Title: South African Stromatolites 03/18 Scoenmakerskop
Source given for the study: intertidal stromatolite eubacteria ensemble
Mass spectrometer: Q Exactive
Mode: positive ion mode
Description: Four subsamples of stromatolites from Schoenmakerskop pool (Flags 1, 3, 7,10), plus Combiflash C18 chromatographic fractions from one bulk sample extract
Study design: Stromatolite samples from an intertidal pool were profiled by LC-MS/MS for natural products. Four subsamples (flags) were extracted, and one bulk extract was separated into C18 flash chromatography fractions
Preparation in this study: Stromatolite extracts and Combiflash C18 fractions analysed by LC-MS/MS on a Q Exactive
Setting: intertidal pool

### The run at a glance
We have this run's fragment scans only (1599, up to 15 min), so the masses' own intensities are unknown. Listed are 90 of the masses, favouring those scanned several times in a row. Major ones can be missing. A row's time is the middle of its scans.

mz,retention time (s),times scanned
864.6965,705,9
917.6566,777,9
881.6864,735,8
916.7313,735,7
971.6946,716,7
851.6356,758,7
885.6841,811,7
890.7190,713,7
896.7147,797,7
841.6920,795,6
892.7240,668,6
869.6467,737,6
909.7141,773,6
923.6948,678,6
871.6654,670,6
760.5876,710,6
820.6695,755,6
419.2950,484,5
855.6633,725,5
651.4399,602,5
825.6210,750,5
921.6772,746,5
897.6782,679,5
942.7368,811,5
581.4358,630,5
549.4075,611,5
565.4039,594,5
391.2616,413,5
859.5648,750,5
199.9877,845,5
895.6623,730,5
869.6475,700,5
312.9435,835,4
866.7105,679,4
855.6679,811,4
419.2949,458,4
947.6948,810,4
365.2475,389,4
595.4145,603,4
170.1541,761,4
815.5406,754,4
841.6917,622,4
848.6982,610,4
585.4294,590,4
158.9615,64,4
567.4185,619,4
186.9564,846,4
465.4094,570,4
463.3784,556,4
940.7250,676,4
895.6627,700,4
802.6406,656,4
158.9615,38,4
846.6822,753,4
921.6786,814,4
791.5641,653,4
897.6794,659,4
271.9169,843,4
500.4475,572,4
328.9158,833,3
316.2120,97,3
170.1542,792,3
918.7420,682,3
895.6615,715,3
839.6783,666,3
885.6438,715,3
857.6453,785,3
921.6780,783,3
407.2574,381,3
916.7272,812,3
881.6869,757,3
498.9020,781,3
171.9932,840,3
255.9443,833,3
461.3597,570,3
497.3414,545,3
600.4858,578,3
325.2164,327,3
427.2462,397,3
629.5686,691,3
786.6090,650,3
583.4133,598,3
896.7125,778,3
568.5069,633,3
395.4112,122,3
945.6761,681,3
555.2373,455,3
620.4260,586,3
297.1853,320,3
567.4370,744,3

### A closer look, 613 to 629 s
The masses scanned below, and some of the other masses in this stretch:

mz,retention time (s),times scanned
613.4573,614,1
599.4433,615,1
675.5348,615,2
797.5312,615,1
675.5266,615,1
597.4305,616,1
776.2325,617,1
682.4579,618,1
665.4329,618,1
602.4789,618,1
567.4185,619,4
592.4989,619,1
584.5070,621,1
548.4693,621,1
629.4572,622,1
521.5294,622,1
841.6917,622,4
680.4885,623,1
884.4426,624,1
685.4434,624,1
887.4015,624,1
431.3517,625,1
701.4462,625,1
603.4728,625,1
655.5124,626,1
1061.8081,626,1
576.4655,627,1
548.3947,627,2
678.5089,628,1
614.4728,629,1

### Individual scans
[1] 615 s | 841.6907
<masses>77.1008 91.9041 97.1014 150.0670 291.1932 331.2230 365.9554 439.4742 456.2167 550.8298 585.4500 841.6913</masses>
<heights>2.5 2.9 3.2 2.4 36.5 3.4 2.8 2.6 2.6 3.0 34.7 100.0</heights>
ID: Tentative composition C51H94NaO7+.
Fragment ions:
- 97.1014: C7H13+
- 291.1932: C16H28NaO3+
- 585.4500: C35H62NaO5+
- 841.6913: C51H94NaO7+ precursor

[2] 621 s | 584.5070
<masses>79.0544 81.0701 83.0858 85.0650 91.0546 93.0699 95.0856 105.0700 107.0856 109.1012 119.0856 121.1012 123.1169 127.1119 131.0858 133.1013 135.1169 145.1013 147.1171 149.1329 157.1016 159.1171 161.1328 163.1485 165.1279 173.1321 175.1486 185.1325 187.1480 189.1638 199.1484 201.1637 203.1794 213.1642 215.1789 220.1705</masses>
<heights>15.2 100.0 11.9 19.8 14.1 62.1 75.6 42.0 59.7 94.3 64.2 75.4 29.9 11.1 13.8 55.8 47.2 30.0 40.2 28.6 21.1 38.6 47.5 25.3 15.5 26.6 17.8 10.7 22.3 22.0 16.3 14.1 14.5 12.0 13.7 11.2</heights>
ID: Low-mass fragments fit 173.1321 C13H17+, 165.1279 C11H17O+, 163.1485 C12H19+, 161.1328 C12H17+, 159.1171 C12H15+, 157.1016 C12H13+, 149.1329 C11H17+, 147.1171 C11H15+, 145.1013 C11H13+, 135.1169 C10H15+, 133.1013 C10H13+, 131.0858 C10H11+, 127.1119 C8H15O+, 123.1169 C9H15+, 119.0856 C9H11+, 109.1012 C8H13+, 107.0856 C8H11+, 105.0700 C8H9+, 95.0856 C7H11+, 93.0699 C7H9+, 91.0546 C7H7+, 85.0650 C5H9O+, 83.0858 C6H11+, 81.0701 C6H9+, 79.0544 C6H7+. Ranked ion formulas (unconfirmed): C35H70NO3S+ 0.40. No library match.

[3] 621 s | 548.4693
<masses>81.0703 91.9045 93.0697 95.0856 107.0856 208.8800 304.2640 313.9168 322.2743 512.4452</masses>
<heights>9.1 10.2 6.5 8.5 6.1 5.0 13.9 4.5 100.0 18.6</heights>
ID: Tentative composition C34H62NO4+.
Fragment ions:
- 81.0703: C6H9+
- 93.0697: C7H9+
- 95.0856: C7H11+
- 107.0856: C8H11+
- 304.2640: C20H34NO+
- 322.2743: C20H36NO2+
- 512.4452: C34H58NO2+ (loss of 2 H2O)

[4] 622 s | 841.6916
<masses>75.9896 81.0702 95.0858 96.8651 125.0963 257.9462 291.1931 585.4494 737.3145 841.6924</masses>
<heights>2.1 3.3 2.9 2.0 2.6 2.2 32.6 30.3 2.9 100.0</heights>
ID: Tentative composition C51H94NaO7+.
Fragment ions:
- 81.0702: C6H9+
- 95.0858: C7H11+
- 125.0963: C8H13O+
- 291.1931: C16H28NaO3+
- 585.4494: C35H62NaO5+
- 841.6924: C51H94NaO7+ precursor

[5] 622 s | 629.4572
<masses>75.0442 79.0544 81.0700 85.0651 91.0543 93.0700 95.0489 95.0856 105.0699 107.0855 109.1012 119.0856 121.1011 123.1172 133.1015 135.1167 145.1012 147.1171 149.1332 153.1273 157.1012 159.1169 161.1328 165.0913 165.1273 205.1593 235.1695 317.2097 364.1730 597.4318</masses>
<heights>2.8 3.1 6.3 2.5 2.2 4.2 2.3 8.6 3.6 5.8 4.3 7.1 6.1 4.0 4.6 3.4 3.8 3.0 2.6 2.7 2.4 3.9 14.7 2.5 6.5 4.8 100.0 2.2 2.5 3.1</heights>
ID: Tentative composition C42H61O4+.
Fragment ions:
- 81.0700: C6H9+
- 93.0700: C7H9+
- 95.0856: C7H11+
- 107.0855: C8H11+
- 109.1012: C8H13+
- 119.0856: C9H11+
- 133.1015: C10H13+
- 161.1328: C12H17+
- 165.1273: C11H17O+
- 205.1593: C14H21O+
- 235.1695: C15H23O2+

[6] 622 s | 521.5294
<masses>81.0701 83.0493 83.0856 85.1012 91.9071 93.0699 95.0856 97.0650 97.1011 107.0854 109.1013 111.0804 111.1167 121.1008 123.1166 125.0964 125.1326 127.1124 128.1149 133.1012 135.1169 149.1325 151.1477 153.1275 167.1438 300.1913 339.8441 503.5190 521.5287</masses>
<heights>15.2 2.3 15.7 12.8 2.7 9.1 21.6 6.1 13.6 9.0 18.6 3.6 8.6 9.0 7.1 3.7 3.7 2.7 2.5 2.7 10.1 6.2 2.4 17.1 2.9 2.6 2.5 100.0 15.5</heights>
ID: Tentative composition C35H69O2+.
Fragment ions:
- 81.0701: C6H9+
- 83.0856: C6H11+
- 85.1012: C6H13+
- 93.0699: C7H9+
- 95.0856: C7H11+
- 97.0650: C6H9O+
- 97.1011: C7H13+
- 107.0854: C8H11+
- 109.1013: C8H13+
- 111.1167: C8H15+
- 123.1166: C9H15+
- 135.1169: C10H15+
- 149.1325: C11H17+
- 153.1275: C10H17O+
- 503.5190: C35H67O+ (loss of H2O)
- 521.5287: C35H69O2+ precursor

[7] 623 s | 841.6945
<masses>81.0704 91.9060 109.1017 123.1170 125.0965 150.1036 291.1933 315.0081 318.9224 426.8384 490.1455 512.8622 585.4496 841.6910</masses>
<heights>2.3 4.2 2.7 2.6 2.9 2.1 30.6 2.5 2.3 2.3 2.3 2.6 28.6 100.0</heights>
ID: Tentative composition C51H94NaO7+.
Fragment ions:
- 81.0704: C6H9+
- 109.1017: C8H13+
- 123.1170: C9H15+
- 125.0965: C8H13O+
- 291.1933: C16H28NaO3+
- 585.4496: C35H62NaO5+
- 841.6910: C51H94NaO7+ precursor

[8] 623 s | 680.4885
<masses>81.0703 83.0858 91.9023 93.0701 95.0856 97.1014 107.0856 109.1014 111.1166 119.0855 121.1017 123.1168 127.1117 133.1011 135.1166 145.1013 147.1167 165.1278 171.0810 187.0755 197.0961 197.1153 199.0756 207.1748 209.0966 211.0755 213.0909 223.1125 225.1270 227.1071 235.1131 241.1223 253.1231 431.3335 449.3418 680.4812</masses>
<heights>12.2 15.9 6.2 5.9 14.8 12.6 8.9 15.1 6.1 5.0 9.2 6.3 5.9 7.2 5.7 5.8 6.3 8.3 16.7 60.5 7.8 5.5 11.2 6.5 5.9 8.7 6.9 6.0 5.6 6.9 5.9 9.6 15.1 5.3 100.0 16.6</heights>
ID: Ranked ion formulas (unconfirmed): C42H66NO6+ 0.55. Assuming C42H66NO6+: assigned ions: 449.3418 C31H45O2+, 253.1231 C17H17O2+, 241.1223 C16H17O2+, 227.1071 C15H15O2+, 225.1270 C16H17O+, 223.1125 C16H15O+, 213.0909 C14H13O2+, 211.0755 C14H11O2+, 209.0966 C15H13O+, 207.1748 C14H23O+, 199.0756 C13H11O2+, 197.0961 C14H13O+, 187.0755 C12H11O2+, 171.0810 C12H11O+, 165.1278 C11H17O+, 147.1167 C11H15+, 145.1013 C11H13+, 135.1166 C10H15+, 133.1011 C10H13+, 127.1117 C8H15O+, 123.1168 C9H15+, 119.0855 C9H11+, 111.1166 C8H15+, 109.1014 C8H13+, 107.0856 C8H11+, 97.1014 C7H13+, 95.0856 C7H11+, 93.0701 C7H9+, 83.0858 C6H11+, 81.0703 C6H9+. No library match.

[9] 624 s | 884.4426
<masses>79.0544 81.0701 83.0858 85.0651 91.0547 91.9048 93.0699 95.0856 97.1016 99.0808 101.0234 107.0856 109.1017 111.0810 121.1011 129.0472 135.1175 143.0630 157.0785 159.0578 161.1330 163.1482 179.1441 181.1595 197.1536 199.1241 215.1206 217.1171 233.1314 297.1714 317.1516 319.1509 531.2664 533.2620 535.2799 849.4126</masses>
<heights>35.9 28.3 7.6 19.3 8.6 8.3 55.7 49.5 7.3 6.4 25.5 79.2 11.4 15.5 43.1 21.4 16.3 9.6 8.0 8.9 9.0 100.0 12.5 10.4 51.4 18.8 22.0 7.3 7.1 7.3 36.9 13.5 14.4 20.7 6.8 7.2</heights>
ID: Low-mass fragments fit 163.1482 C12H19+, 161.1330 C12H17+, 135.1175 C10H15+, 111.0810 C7H11O+, 109.1017 C8H13+, 107.0856 C8H11+, 101.0234 C4H5O3+, 99.0808 C6H11O+, 97.1016 C7H13+, 95.0856 C7H11+, 93.0699 C7H9+, 91.0547 C7H7+, 85.0651 C5H9O+, 83.0858 C6H11+, 81.0701 C6H9+, 79.0544 C6H7+. Formula: undetermined. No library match.

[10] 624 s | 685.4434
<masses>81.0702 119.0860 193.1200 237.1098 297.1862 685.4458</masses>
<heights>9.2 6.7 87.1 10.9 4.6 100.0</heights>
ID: Low-mass fragments fit 119.0860 C9H11+, 81.0702 C6H9+. Formula: undetermined. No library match.

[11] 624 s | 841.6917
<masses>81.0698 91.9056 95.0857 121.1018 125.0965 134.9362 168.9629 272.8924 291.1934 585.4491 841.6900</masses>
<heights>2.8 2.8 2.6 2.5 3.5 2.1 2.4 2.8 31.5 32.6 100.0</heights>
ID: Tentative composition C51H94NaO7+.
Fragment ions:
- 81.0698: C6H9+
- 95.0857: C7H11+
- 125.0965: C8H13O+
- 291.1934: C16H28NaO3+
- 585.4491: C35H62NaO5+
- 841.6900: C51H94NaO7+ precursor

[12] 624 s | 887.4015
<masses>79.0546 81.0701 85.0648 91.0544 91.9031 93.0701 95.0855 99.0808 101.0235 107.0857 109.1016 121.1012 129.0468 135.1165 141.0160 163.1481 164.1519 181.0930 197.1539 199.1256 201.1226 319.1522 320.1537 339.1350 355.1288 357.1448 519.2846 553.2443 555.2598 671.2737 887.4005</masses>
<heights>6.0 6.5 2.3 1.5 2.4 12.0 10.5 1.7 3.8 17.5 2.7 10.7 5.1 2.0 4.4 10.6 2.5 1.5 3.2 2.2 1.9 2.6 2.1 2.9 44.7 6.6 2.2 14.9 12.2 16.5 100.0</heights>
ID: Low-mass fragments fit 163.1481 C12H19+, 109.1016 C8H13+, 107.0857 C8H11+, 101.0235 C4H5O3+, 95.0855 C7H11+, 93.0701 C7H9+, 85.0648 C5H9O+, 81.0701 C6H9+, 79.0546 C6H7+. Formula: undetermined. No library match.

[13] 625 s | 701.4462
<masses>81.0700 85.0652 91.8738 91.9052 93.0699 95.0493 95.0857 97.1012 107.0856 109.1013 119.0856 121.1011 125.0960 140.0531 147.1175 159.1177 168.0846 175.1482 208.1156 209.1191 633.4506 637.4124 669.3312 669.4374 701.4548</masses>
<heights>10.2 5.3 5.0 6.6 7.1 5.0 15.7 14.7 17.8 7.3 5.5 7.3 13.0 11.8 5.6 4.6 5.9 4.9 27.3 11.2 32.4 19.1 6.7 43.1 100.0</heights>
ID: Low-mass fragments fit 147.1175 C11H15+, 125.0960 C8H13O+, 119.0856 C9H11+, 109.1013 C8H13+, 107.0856 C8H11+, 97.1012 C7H13+, 95.0857 C7H11+, 95.0493 C6H7O+, 93.0699 C7H9+, 85.0652 C5H9O+, 81.0700 C6H9+. Formula: undetermined. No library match.

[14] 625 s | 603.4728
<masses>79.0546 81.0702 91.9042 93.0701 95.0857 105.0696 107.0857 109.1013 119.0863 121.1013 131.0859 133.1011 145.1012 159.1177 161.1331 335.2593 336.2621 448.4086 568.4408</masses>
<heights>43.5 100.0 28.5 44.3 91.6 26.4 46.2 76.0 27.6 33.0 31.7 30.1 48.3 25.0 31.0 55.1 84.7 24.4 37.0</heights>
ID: Tentative composition C36H63N2O5+.
Fragment ions:
- 79.0546: C6H7+
- 81.0702: C6H9+
- 93.0701: C7H9+
- 95.0857: C7H11+
- 105.0696: C8H9+
- 107.0857: C8H11+
- 109.1013: C8H13+
- 119.0863: C9H11+
- 131.0859: C10H11+
- 133.1011: C10H13+
- 145.1012: C11H13+
- 159.1177: C12H15+
- 161.1331: C12H17+
- 335.2593: C21H35O3+

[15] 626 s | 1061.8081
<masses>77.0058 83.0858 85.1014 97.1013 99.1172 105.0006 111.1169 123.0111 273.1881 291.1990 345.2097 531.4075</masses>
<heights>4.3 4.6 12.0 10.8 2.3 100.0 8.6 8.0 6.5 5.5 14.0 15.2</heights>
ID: Tentative composition C60H117O10S2+.
Fragment ions:
- 77.0058: C2H5OS+
- 83.0858: C6H11+
- 85.1014: C6H13+
- 97.1013: C7H13+
- 105.0006: C3H5O2S+
- 111.1169: C8H15+
- 123.0111: C3H7O3S+
- 273.1881: C15H29O2S+
- 291.1990: C15H31O3S+
- 345.2097: C18H33O4S+

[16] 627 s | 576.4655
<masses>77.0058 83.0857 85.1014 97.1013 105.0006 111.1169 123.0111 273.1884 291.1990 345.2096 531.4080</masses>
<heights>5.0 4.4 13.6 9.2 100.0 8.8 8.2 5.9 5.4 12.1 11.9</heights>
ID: Ion C32H66NO5S+, likely [M+NH4]+ of C32H62O5S; structure open. Likely class: Carboxylic acids and derivatives.
Fragment ions:
- 77.0058: C2H5OS+
- 83.0857: C6H11+
- 85.1014: C6H13+
- 97.1013: C7H13+
- 105.0006: C3H5O2S+
- 111.1169: C8H15+
- 123.0111: C3H7O3S+
- 273.1884: C15H29O2S+
- 291.1990: C15H31O3S+
- 531.4080: C30H59O5S+ (loss of C2H7N)

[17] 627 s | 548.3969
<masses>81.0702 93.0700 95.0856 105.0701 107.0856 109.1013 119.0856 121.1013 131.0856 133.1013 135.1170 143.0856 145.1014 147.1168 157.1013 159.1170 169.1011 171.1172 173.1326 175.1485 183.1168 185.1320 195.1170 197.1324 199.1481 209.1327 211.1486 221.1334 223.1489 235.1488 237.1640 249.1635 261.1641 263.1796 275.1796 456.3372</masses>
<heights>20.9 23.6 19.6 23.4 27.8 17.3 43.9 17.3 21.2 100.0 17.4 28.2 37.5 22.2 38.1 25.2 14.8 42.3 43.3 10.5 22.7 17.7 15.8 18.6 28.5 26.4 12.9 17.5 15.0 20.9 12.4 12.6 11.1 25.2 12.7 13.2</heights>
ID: Low-mass fragments fit 173.1326 C13H17+, 171.1172 C13H15+, 169.1011 C13H13+, 159.1170 C12H15+, 157.1013 C12H13+, 147.1168 C11H15+, 145.1014 C11H13+, 143.0856 C11H11+, 135.1170 C10H15+, 133.1013 C10H13+, 131.0856 C10H11+, 119.0856 C9H11+, 109.1013 C8H13+, 107.0856 C8H11+, 105.0701 C8H9+, 95.0856 C7H11+, 93.0700 C7H9+, 81.0702 C6H9+. Ranked ion formulas (unconfirmed): C32H54NO6+ 0.32. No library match.

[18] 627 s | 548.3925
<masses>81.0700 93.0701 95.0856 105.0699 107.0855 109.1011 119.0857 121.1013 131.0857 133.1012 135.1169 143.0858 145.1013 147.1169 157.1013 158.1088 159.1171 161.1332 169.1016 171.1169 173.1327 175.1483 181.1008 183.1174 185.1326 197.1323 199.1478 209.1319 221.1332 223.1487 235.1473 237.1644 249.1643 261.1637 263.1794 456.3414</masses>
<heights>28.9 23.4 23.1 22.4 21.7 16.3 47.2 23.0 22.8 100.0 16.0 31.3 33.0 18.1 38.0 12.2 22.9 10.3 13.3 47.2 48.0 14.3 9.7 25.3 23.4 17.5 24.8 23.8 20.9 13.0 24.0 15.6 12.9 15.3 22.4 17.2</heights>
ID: Ranked ion formulas (unconfirmed): C36H54NOS+ 0.62. Assuming C36H54NOS+: fragments: 263.1794 C20H23+, 261.1637 C20H21+, 249.1643 C19H21+, 237.1644 C18H21+, 223.1487 C17H19+, 221.1332 C17H17+, 209.1319 C16H17+, 199.1478 C15H19+, 197.1323 C15H17+, 185.1326 C14H17+, 183.1174 C14H15+, 181.1008 C14H13+, 175.1483 C13H19+, 173.1327 C13H17+, 171.1169 C13H15+, 169.1016 C13H13+, 161.1332 C12H17+, 159.1171 C12H15+, 157.1013 C12H13+, 147.1169 C11H15+, 145.1013 C11H13+, 143.0858 C11H11+, 135.1169 C10H15+, 133.1012 C10H13+, 131.0857 C10H11+, 119.0857 C9H11+, 109.1011 C8H13+, 107.0855 C8H11+, 105.0699 C8H9+, 95.0856 C7H11+, 93.0701 C7H9+, 81.0700 C6H9+. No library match.

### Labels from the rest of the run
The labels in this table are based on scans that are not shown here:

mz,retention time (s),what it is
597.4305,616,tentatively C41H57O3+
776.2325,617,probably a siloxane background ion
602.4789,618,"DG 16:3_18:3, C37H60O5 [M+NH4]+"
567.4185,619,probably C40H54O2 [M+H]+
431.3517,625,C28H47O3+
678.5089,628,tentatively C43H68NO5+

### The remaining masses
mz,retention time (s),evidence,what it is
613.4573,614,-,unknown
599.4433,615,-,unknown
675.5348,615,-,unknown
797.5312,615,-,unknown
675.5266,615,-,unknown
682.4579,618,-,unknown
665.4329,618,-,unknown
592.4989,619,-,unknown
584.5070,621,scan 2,unknown
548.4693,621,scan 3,tentatively C34H62NO4+
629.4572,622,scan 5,tentatively C42H61O4+
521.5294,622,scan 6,tentatively C35H69O2+
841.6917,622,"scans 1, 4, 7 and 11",tentatively C51H94NaO7+
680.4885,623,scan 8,unknown
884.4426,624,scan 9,unknown
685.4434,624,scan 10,unknown
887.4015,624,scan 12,unknown
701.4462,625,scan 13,unknown
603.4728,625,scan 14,tentatively C36H63N2O5+
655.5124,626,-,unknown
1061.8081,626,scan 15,tentatively C60H117O10S2+
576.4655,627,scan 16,probably C32H62O5S [M+NH4]+
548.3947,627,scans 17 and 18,unknown
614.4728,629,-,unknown